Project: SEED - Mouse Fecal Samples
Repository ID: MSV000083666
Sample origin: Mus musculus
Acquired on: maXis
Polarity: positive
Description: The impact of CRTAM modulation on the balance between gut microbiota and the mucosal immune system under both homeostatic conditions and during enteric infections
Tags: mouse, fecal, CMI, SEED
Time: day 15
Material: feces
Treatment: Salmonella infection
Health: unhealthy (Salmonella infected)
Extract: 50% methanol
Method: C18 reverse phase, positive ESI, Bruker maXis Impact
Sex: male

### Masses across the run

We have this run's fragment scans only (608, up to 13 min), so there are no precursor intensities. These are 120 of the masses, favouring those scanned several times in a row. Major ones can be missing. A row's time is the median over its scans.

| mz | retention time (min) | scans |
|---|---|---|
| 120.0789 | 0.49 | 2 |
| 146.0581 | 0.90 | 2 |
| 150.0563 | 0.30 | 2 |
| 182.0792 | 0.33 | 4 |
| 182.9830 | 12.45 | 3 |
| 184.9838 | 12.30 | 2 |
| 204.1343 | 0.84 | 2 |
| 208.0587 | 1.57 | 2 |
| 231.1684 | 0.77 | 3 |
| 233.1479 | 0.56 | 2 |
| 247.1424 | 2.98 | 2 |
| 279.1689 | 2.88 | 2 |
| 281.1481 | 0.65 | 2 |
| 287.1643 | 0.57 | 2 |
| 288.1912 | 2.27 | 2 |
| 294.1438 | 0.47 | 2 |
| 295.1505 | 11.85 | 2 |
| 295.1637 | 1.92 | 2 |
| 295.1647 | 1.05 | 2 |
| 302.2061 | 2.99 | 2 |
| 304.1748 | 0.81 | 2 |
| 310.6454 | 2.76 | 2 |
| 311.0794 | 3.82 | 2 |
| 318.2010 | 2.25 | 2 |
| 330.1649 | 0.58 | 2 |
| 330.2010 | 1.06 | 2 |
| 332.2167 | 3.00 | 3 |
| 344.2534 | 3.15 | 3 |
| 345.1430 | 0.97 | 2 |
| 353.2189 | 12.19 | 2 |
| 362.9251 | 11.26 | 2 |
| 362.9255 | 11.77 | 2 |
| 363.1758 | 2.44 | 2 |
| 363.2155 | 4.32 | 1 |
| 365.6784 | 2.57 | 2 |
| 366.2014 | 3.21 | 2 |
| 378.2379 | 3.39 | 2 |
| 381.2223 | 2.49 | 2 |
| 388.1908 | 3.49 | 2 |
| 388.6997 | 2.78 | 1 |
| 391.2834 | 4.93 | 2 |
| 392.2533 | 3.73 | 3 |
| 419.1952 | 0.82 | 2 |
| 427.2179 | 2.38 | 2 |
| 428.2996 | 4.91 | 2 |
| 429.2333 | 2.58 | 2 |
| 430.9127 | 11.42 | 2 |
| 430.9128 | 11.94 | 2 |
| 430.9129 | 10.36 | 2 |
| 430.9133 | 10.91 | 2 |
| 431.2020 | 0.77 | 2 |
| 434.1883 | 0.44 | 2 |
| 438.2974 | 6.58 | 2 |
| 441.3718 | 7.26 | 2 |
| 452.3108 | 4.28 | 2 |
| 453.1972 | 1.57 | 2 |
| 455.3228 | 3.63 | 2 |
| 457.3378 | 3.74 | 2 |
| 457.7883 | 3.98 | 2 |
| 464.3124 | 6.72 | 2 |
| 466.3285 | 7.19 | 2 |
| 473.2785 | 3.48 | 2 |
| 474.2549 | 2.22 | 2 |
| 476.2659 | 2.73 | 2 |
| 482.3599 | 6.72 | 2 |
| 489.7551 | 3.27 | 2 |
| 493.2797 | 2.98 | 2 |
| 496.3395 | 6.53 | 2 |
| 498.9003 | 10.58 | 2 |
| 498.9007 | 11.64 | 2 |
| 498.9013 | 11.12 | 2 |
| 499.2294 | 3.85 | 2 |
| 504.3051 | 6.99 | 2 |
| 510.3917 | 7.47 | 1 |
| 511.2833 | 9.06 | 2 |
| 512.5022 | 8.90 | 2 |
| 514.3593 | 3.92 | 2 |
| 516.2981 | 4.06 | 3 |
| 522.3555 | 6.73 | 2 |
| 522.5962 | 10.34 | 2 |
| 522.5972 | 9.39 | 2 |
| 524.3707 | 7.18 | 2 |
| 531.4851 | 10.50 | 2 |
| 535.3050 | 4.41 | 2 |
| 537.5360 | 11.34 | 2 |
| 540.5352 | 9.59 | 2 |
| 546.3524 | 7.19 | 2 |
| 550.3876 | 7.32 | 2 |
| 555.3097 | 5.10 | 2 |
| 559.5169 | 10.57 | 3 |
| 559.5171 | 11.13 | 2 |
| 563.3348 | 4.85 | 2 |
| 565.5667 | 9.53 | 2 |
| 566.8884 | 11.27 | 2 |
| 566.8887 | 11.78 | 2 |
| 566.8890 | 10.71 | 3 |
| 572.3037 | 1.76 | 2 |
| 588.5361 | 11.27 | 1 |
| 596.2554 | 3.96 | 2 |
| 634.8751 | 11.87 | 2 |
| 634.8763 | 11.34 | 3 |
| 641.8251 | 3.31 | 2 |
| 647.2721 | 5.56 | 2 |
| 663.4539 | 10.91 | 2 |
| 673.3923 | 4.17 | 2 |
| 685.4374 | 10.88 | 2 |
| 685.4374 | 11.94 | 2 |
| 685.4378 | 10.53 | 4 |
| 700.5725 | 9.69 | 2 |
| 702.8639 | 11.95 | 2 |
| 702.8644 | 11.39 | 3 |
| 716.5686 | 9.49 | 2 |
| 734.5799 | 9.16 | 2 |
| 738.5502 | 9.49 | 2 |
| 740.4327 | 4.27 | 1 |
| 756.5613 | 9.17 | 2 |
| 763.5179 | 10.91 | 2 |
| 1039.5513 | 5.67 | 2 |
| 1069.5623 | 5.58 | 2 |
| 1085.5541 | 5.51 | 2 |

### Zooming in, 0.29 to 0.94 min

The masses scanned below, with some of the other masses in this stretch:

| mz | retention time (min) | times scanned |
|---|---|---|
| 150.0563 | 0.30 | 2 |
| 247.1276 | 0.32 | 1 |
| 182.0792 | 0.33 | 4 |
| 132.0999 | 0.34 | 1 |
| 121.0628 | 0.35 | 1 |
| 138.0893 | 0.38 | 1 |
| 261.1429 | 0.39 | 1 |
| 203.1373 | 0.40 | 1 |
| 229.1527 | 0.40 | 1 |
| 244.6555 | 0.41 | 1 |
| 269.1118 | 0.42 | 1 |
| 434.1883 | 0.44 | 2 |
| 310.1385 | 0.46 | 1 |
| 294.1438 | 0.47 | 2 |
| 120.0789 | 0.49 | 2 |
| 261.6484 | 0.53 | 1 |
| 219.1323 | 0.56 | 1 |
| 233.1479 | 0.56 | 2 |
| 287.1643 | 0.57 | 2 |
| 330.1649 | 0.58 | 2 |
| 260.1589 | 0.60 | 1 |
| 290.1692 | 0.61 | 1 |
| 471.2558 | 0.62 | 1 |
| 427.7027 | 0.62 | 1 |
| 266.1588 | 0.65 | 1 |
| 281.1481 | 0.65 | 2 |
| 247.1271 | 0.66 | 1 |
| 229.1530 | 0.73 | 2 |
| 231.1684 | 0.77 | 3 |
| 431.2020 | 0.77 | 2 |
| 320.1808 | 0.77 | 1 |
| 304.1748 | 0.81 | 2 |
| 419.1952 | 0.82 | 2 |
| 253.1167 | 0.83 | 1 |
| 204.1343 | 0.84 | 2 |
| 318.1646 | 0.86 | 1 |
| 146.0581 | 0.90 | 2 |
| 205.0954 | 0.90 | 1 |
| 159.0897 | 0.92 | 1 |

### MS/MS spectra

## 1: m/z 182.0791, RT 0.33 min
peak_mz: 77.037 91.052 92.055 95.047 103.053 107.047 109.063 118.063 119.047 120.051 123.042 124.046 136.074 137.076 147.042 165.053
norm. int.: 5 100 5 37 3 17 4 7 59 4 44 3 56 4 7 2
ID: Best structure, with high confidence: Tyrosine, NC(Cc1ccc(O)cc1)C(=O)O (C9H11NO3, [M+H]+). Class: Carboxylic acids and derivatives.
Peak formulas, by exact mass: m/z 77.037 C6H5+ phenyl | m/z 91.052 C7H7+ benzyl/tropylium | m/z 95.047 C6H7O+ (*c1ccc(O)cc1) | m/z 107.047 C7H7O+ hydroxybenzyl | m/z 118.063 C8H8N+ (CH2O2 + H2O lost) | m/z 119.047 C8H7O+ (CH5NO2 lost) | m/z 123.042 C7H7O2+ (C2H5NO lost) | m/z 136.074 C8H10NO+ tyrosine immonium | m/z 147.042 C9H7O2+ (H2O + NH3 lost)
Possible structures for C9H11NO3 [M+H]+ (probability): Tyrosine, NC(Cc1ccc(O)cc1)C(=O)O (91%) | none of these (9%)

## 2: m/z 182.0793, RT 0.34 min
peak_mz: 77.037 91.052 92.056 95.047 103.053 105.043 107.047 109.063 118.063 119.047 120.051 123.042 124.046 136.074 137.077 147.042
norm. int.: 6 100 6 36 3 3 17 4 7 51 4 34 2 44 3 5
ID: Level 2: Tyrosine | C9H11NO3 | [M+H]+ | O=C(O)C(N)Cc1ccc(O)cc1.
Peak formulas, by exact mass: m/z 77.037 C6H5+ phenyl | m/z 91.052 C7H7+ benzyl/tropylium | m/z 95.047 C6H7O+ (*c1ccc(O)cc1) | m/z 103.053 C8H7+ (CH5NO3 lost) | m/z 107.047 C7H7O+ hydroxybenzyl | m/z 109.063 C7H9O+ (*Cc1ccc(O)cc1) | m/z 118.063 C8H8N+ (CH2O2 + H2O lost) | m/z 119.047 C8H7O+ (CH5NO2 lost) | m/z 123.042 C7H7O2+ (C2H5NO lost) | m/z 136.074 C8H10NO+ tyrosine immonium | m/z 147.042 C9H7O2+ (H2O + NH3 lost)

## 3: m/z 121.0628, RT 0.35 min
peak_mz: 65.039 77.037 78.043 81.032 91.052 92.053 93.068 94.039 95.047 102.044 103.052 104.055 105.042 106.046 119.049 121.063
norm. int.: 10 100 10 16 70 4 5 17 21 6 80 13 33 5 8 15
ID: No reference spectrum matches. Ranked ion formulas (unconfirmed): C6H10NaO+ 0.10. Neutral losses: H2O to 103.052, CH2O to 91.052. Low-mass fragments fit 65.039 C5H5+.

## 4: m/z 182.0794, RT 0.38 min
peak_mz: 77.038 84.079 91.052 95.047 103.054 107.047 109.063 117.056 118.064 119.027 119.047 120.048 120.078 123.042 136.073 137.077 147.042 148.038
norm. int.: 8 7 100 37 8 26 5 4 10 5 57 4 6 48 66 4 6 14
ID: C9H11NO3, seen as [M+H]+. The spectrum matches Tyrosine, NC(Cc1ccc(O)cc1)C(=O)O (MSI level 2).
Peak formulas, by exact mass: m/z 77.038 C6H5+ phenyl | m/z 91.052 C7H7+ benzyl/tropylium | m/z 95.047 C6H7O+ (*c1ccc(O)cc1) | m/z 103.054 C8H7+ (CH5NO3 lost) | m/z 107.047 C7H7O+ hydroxybenzyl | m/z 109.063 C7H9O+ (*Cc1ccc(O)cc1) | m/z 118.064 C8H8N+ (CH2O2 + H2O lost) | m/z 119.047 C8H7O+ (CH5NO2 lost) | m/z 123.042 C7H7O2+ (C2H5NO lost) | m/z 136.073 C8H10NO+ tyrosine immonium | m/z 147.042 C9H7O2+ (H2O + NH3 lost)

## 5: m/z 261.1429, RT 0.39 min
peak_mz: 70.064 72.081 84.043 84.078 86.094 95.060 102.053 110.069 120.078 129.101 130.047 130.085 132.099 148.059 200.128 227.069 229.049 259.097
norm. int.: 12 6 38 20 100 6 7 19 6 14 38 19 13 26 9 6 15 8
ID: Likely formula C11H20N2O5 ([M+H]+, ion C11H21N2O5+).
Peak formulas, by exact mass: m/z 70.064 C4H8N+ | m/z 72.081 C4H10N+ | m/z 84.043 C4H6NO+ | m/z 86.094 C5H12N+ | m/z 95.060 C5H7N2+ | m/z 102.053 C4H8NO2+ | m/z 129.101 C6H13N2O+ | m/z 130.047 C5H8NO3+ | m/z 130.085 C6H12NO2+ | m/z 132.099 C6H14NO2+ | m/z 148.059 C5H10NO4+ | m/z 200.128 C10H18NO3+ (CH3NO2 lost)

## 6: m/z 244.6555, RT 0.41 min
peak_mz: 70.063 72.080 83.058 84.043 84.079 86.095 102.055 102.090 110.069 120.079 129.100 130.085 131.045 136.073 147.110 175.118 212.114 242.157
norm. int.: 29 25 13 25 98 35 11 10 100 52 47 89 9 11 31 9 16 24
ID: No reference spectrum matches. No confident formula.

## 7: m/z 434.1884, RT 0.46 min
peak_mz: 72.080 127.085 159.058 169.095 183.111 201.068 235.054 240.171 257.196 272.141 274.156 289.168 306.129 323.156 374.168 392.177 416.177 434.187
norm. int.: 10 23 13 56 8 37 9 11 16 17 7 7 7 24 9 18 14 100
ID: Likely formula C17H31N5O4S2 ([M+H]+, ion C17H32N5O4S2+).
Peak formulas, by exact mass: m/z 72.080 C4H10N+ | m/z 127.085 C6H11N2O+ | m/z 159.058 C6H11N2OS+ | m/z 169.095 C8H13N2O2+ | m/z 183.111 C9H15N2O2+ | m/z 257.196 C12H25N4O2+ | m/z 272.141 C12H22N3O2S+ | m/z 274.156 C12H24N3O2S+ | m/z 289.168 C12H25N4O2S+ | m/z 306.129 C12H24N3O2S2+ | m/z 323.156 C12H27N4O2S2+ | m/z 374.168 C15H28N5O2S2+ (C2H4O2 lost) | m/z 392.177 C15H30N5O3S2+ (C2H2O lost) | m/z 416.177 C17H30N5O3S2+ (H2O lost) | m/z 434.187 precursor

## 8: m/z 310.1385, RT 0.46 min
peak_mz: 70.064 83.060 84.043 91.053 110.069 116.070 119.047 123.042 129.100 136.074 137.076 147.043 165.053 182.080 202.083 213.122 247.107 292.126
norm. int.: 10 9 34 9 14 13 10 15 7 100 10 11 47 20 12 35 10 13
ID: [M+H]+ of C14H19N3O5; a weak lead is Gln-Tyr, NC(=O)CCC(N)C(=O)NC(Cc1ccc(O)cc1)C(=O)O or something close to it. Class: Carboxylic acids and derivatives.
Peak formulas, by exact mass: m/z 70.064 C4H8N+ | m/z 83.060 C4H7N2+ | m/z 84.043 C4H6NO+ | m/z 91.053 C7H7+ | m/z 110.069 C5H8N3+ | m/z 116.070 C5H10NO2+ | m/z 123.042 C7H7O2+ | m/z 129.100 C6H13N2O+ | m/z 136.074 C8H10NO+ | m/z 147.043 C9H7O2+ | m/z 165.053 C9H9O3+ | m/z 182.080 C9H12NO3+ | m/z 202.083 C12H12NO2+ | m/z 213.122 C10H17N2O3+ (C4H3NO2 lost) | m/z 247.107 C13H15N2O3+ (CH5NO2 lost) | m/z 292.126 C14H18N3O4+ (H2O lost)

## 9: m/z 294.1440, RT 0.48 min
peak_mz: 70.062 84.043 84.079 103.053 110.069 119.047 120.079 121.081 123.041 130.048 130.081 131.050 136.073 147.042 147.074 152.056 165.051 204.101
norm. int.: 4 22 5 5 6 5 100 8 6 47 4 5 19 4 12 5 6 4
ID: Tentative: Phe-Gln (C14H19N3O4, [M+H]+), O=C(NC(CCC(N)=O)C(=O)O)C(N)Cc1ccccc1, or a close isomer.
Peak formulas, by exact mass: m/z 84.043 C4H6NO+ | m/z 130.048 C5H8NO3+ | m/z 136.073 C8H10NO+ | m/z 147.074 C5H11N2O3+

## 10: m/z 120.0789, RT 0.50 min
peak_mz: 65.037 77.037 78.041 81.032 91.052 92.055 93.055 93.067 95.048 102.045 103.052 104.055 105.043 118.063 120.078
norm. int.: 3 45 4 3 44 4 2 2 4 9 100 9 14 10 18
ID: Composition C8H10N+; not identified further.
Peak formulas, by exact mass: m/z 77.037 C6H5+ (C2H5N lost) | m/z 91.052 C7H7+ (CH3N lost) | m/z 103.052 C8H7+ (NH3 lost)

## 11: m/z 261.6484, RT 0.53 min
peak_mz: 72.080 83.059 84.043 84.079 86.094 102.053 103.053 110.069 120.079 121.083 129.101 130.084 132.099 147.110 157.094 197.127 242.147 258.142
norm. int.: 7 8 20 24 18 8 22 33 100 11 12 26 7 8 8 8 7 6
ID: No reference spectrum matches. No confident formula.

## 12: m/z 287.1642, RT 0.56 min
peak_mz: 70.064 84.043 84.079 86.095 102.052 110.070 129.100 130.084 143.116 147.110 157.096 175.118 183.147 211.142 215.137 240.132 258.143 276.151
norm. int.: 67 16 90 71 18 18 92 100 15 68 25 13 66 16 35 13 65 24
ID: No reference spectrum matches. No confident formula. Low-mass fragments fit 147.110 C6H15N2O2+, 102.052 C4H8NO2+, 86.095 C5H12N+, 84.079 C5H10N+, 70.064 C4H8N+. Commonly read as 86.095 (leucine or isoleucine immonium), 84.079 (lysine or pipecolate immonium), 70.064 (proline immonium), though other structures fit.

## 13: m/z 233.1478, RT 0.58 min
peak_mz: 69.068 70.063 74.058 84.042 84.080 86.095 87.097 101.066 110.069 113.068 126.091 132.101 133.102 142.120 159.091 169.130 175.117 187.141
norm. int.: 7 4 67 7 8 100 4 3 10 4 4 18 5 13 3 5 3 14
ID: Likely formula C10H20N2O4 ([M+H]+, ion C10H21N2O4+). Class: Carboxylic acids and derivatives.
Peak formulas, by exact mass: m/z 69.068 C5H9+ | m/z 70.063 C4H8N+ | m/z 74.058 C3H8NO+ | m/z 84.042 C4H6NO+ | m/z 84.080 C5H10N+ | m/z 86.095 C5H12N+ | m/z 132.101 C6H14NO2+ | m/z 142.120 C8H16NO+ (C2H5NO3 lost) | m/z 187.141 C9H19N2O2+ (CH2O2 lost)
Possible structures for C10H20N2O4 [M+H]+ (probability): Thr-Ile, CCC(C)C(NC(=O)C(N)C(C)O)C(=O)O (19%) | Threonylleucine, CC(C)CC(NC(=O)C(N)C(C)O)C(=O)O (6%) | none of these (75%)

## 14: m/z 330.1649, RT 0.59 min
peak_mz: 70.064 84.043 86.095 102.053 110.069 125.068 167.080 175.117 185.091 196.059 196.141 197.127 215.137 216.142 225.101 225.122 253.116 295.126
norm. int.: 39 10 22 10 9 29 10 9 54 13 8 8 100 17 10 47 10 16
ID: [M+H]+ of C14H23N3O6; a weak lead is Asp-Pro-Val, CC(C)C(NC(=O)C1CCCN1C(=O)C(N)CC(=O)O)C(=O)O or something close to it.
Peak formulas, by exact mass: m/z 70.064 C4H8N+ | m/z 84.043 C4H6NO+ | m/z 86.095 C5H12N+ | m/z 102.053 C4H8NO2+ | m/z 110.069 C5H8N3+ | m/z 167.080 C8H11N2O2+ | m/z 185.091 C8H13N2O3+ | m/z 196.059 C9H10NO4+ | m/z 196.141 C10H18N3O+ | m/z 197.127 C10H17N2O2+ | m/z 215.137 C10H19N2O3+ | m/z 225.122 C11H17N2O3+ | m/z 253.116 C12H17N2O4+ (C2H7NO2 lost) | m/z 295.126 C14H19N2O5+ (H2O + NH3 lost)

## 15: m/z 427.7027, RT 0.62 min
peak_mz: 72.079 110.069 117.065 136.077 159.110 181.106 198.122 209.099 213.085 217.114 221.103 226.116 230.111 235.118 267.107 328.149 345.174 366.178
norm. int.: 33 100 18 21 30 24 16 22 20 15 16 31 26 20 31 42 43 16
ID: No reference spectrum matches. No confident formula. Low-mass fragments fit 72.079 C4H10N+.

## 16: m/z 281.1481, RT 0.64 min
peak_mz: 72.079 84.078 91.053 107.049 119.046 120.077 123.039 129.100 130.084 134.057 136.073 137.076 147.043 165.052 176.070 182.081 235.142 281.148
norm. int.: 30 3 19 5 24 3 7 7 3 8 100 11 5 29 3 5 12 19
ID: Likely formula C14H20N2O4 ([M+H]+, ion C14H21N2O4+).
Peak formulas, by exact mass: m/z 72.079 C4H10N+ | m/z 91.053 C7H7+ | m/z 107.049 C7H7O+ | m/z 123.039 C2H7N2O4+ | m/z 129.100 C6H13N2O+ | m/z 134.057 C8H8NO+ | m/z 136.073 C8H10NO+ | m/z 147.043 C9H7O2+ | m/z 165.052 C9H9O3+ | m/z 182.081 C9H12NO3+ (C5H9NO lost) | m/z 235.142 C13H19N2O2+ (CH2O2 lost) | m/z 281.148 precursor

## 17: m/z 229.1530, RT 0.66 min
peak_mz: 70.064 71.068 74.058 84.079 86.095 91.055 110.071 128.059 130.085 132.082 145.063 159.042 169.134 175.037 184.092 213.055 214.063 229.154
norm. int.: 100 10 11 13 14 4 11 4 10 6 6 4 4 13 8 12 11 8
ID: Likely formula C11H20N2O3 ([M+H]+, ion C11H21N2O3+). Class: Carboxylic acids and derivatives.
Peak formulas, by exact mass: m/z 70.064 C4H8N+ | m/z 74.058 C3H8NO+ | m/z 84.079 C5H10N+ | m/z 86.095 C5H12N+ | m/z 130.085 C6H12NO2+ (C5H9NO lost) | m/z 229.154 precursor

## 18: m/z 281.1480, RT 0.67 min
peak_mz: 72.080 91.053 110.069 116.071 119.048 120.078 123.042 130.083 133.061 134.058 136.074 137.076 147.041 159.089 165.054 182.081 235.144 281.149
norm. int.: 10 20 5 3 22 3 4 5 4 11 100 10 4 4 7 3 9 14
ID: Likely formula C14H20N2O4 ([M+H]+, ion C14H21N2O4+).
Peak formulas, by exact mass: m/z 72.080 C4H10N+ | m/z 91.053 C7H7+ | m/z 119.048 C8H7O+ | m/z 123.042 C7H7O2+ | m/z 134.058 C8H8NO+ | m/z 136.074 C8H10NO+ | m/z 147.041 C9H7O2+ | m/z 165.054 C9H9O3+ | m/z 235.144 C13H19N2O2+ (CH2O2 lost) | m/z 281.149 precursor
Possible structures for C14H20N2O4 [M+H]+ (probability): CCCC(N)C(=O)NC(Cc1ccc(O)cc1)C(=O)O (11%) | Tyrosyl-Valine, CC(C)C(NC(=O)C(N)Cc1ccc(O)cc1)C(=O)O (5%) | CCC(CN)C(=O)NC(Cc1ccc(O)cc1)C(=O)O (3%) | none of these (81%)

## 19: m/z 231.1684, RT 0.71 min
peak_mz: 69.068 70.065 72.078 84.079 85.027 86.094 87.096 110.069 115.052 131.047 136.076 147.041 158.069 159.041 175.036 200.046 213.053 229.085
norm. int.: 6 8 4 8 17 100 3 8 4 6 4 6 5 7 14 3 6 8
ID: Likely formula C11H22N2O3 ([M+H]+, ion C11H23N2O3+).
Peak formulas, by exact mass: m/z 69.068 C5H9+ | m/z 70.065 C4H8N+ | m/z 84.079 C5H10N+ | m/z 85.027 C4H5O2+ | m/z 86.094 C5H12N+ | m/z 115.052 C9H7+

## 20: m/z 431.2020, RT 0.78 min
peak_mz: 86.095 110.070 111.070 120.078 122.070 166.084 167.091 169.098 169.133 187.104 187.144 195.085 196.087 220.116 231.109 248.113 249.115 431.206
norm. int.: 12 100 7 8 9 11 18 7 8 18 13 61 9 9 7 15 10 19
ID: Likely formula C20H26N6O5 ([M+H]+, ion C20H27N6O5+). Class: Polypeptides.
Peak formulas, by exact mass: m/z 86.095 C5H12N+ | m/z 110.070 C5H8N3+ | m/z 122.070 C6H8N3+ | m/z 166.084 C9H12NO2+ | m/z 169.133 C9H17N2O+ | m/z 187.144 C9H19N2O2+ | m/z 195.085 C8H11N4O2+ | m/z 248.113 C11H14N5O2+ | m/z 249.115 C8H17N4O5+
Possible structures for C20H26N6O5 [M+H]+ (probability): CC(NC(=O)CNC(=O)C(N)Cc1cnc[nH]1)C(=O)NC(Cc1ccccc1)C(=O)O (in silico) (19%) | none of these (81%)

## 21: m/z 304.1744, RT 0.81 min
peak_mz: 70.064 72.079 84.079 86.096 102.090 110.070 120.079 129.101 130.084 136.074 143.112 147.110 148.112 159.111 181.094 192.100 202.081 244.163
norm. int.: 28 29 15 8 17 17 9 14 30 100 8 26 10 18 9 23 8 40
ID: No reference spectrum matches. Ranked ion formulas (unconfirmed): C14H26NO6+ 0.50. Under C14H26NO6+: fragment formulas: 192.100 C11H14NO2+, 136.074 C8H10NO+, 130.084 C6H12NO2+, 102.090 C5H12NO+, 86.096 C5H12N+, 84.079 C5H10N+, 72.079 C4H10N+, 70.064 C4H8N+.

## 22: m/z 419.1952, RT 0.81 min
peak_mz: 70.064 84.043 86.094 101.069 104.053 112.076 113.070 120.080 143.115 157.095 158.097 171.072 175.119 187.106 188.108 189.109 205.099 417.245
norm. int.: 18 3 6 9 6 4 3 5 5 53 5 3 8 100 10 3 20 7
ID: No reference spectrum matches. No confident formula. Low-mass fragments fit 101.069 C4H9N2O+, 86.094 C5H12N+, 70.064 C4H8N+. Commonly read as 70.064 (proline immonium), though other structures fit.

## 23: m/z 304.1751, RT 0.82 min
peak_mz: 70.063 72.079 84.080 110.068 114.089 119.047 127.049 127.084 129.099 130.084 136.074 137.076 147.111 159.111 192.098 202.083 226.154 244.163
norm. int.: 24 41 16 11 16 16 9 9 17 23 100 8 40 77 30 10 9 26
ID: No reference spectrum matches. No confident formula. Low-mass fragments fit 84.080 C5H10N+, 72.079 C4H10N+, 70.063 C4H8N+. Commonly read as 84.080 (lysine or pipecolate immonium), 70.063 (proline immonium), though other structures fit.

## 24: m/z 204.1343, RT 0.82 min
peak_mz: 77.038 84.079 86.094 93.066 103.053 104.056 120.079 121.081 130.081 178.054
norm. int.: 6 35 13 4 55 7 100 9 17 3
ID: Best ion formula, uncertain: C8H18N3O3+. The call may need more than this one scan.

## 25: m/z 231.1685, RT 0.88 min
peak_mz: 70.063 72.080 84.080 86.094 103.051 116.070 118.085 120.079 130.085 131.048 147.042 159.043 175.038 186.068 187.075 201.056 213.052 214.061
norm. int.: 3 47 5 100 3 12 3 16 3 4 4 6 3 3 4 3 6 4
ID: [M+H]+ of C11H22N2O3; a weak lead is H-Ile-Val-OH, CCC(C)C(N)C(=O)NC(C(=O)O)C(C)C or something close to it. Class: Carboxylic acids and derivatives.
Peak formulas, by exact mass: m/z 72.080 C4H10N+ | m/z 84.080 C5H10N+ | m/z 86.094 C5H12N+ | m/z 116.070 C5H10NO2+
Possible structures for C11H22N2O3 [M+H]+ (probability): H-Ile-Val-OH, CCC(C)C(N)C(=O)NC(C(=O)O)C(C)C (11%) | Leucylvaline, CC(C)CC(N)C(=O)NC(C(=O)O)C(C)C (9%) | none of these (80%)

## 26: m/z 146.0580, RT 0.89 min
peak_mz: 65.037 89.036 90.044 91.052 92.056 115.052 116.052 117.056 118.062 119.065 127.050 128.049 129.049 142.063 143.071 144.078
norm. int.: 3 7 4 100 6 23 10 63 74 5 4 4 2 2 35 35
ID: Composition C9H8NO+; not identified further.
Peak formulas, by exact mass: m/z 89.036 C7H5+ (C2H3NO lost) | m/z 91.052 C7H7+ (C2HNO lost) | m/z 118.062 C8H8N+ (CO lost) | m/z 128.049 C9H6N+ (H2O lost)

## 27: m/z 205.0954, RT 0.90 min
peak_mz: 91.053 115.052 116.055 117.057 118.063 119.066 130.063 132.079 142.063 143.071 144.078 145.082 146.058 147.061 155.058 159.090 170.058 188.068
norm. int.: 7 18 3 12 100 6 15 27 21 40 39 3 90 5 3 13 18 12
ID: [M+H]+ of Tryptophan (C11H12N2O2); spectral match. NC(Cc1c[nH]c2ccccc12)C(=O)O.
Peak formulas, by exact mass: m/z 91.053 C7H7+ | m/z 115.052 C9H7+ (C2H6N2O2 lost) | m/z 118.063 C8H8N+ (*c1c[nH]c2ccccc12) | m/z 130.063 C9H8N+ indolylmethyl (quinolinium) | m/z 132.079 C9H10N+ (*Cc1c[nH]c2ccccc12) | m/z 142.063 C10H8N+ (CH5NO2 lost) | m/z 144.078 C10H10N+ (CH3NO2 lost) | m/z 146.058 C9H8NO+ (C2H5NO lost) | m/z 159.090 C10H11N2+ tryptophan immonium | m/z 170.058 C11H8NO+ (H2O + NH3 lost) | m/z 188.068 C11H10NO2+ (NH3 lost)

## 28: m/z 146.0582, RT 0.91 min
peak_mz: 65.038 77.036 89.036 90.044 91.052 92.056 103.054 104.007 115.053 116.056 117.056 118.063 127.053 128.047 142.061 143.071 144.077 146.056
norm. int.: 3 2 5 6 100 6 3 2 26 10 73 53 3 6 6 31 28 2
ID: Composition C9H8NO+; not identified further. Class: Indoles and derivatives. Possibly formed in the source.
Peak formulas, by exact mass: m/z 89.036 C7H5+ (C2H3NO lost) | m/z 91.052 C7H7+ (C2HNO lost) | m/z 118.063 C8H8N+ (CO lost) | m/z 128.047 C9H6N+ (H2O lost)

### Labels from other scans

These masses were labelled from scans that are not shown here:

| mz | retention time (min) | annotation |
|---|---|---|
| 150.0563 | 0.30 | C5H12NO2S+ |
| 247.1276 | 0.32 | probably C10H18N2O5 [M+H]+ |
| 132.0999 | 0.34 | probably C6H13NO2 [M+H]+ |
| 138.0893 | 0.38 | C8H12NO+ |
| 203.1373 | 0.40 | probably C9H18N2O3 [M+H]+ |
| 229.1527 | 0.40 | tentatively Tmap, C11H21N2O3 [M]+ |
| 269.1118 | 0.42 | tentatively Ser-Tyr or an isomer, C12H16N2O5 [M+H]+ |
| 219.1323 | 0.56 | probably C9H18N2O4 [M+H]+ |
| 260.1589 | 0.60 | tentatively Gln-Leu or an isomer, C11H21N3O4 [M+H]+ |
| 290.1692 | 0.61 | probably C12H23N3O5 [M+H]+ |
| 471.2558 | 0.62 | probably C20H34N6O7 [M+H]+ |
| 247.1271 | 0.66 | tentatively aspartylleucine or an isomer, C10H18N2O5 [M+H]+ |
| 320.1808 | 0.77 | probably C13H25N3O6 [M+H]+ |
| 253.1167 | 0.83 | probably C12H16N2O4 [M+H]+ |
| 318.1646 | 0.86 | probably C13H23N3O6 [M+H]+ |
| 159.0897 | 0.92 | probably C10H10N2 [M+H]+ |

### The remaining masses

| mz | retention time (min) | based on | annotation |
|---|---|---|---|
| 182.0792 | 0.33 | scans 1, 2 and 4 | Tyrosine, C9H11NO3 [M+H]+ |
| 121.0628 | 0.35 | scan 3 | unassigned |
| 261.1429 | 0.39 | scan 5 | probably C11H20N2O5 [M+H]+ |
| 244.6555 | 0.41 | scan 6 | unassigned |
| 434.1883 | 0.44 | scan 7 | probably C17H31N5O4S2 [M+H]+ |
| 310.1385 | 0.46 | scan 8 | tentatively Gln-Tyr or an isomer, C14H19N3O5 [M+H]+ |
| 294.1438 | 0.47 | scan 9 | tentatively Phe-Gln or an isomer, C14H19N3O4 [M+H]+ |
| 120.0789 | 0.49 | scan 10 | C8H10N+ |
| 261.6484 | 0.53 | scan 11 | unassigned |
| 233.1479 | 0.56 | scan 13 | probably C10H20N2O4 [M+H]+ |
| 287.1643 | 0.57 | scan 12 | unassigned |
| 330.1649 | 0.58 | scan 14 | tentatively Asp-Pro-Val or an isomer, C14H23N3O6 [M+H]+ |
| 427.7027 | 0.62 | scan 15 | unassigned |
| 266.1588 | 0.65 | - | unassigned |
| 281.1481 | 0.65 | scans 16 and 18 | probably C14H20N2O4 [M+H]+ |
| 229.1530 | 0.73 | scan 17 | probably C11H20N2O3 [M+H]+ |
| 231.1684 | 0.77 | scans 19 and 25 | tentatively H-Ile-Val-OH or an isomer, C11H22N2O3 [M+H]+ |
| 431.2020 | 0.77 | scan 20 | probably C20H26N6O5 [M+H]+ |
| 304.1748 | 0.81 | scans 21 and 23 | unassigned |
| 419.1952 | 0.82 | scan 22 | unassigned |
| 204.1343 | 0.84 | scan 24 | tentatively C8H18N3O3+ |
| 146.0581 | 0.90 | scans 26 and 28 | C9H8NO+ |
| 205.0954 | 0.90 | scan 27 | putatively Tryptophan, C11H12N2O2 [M+H]+ |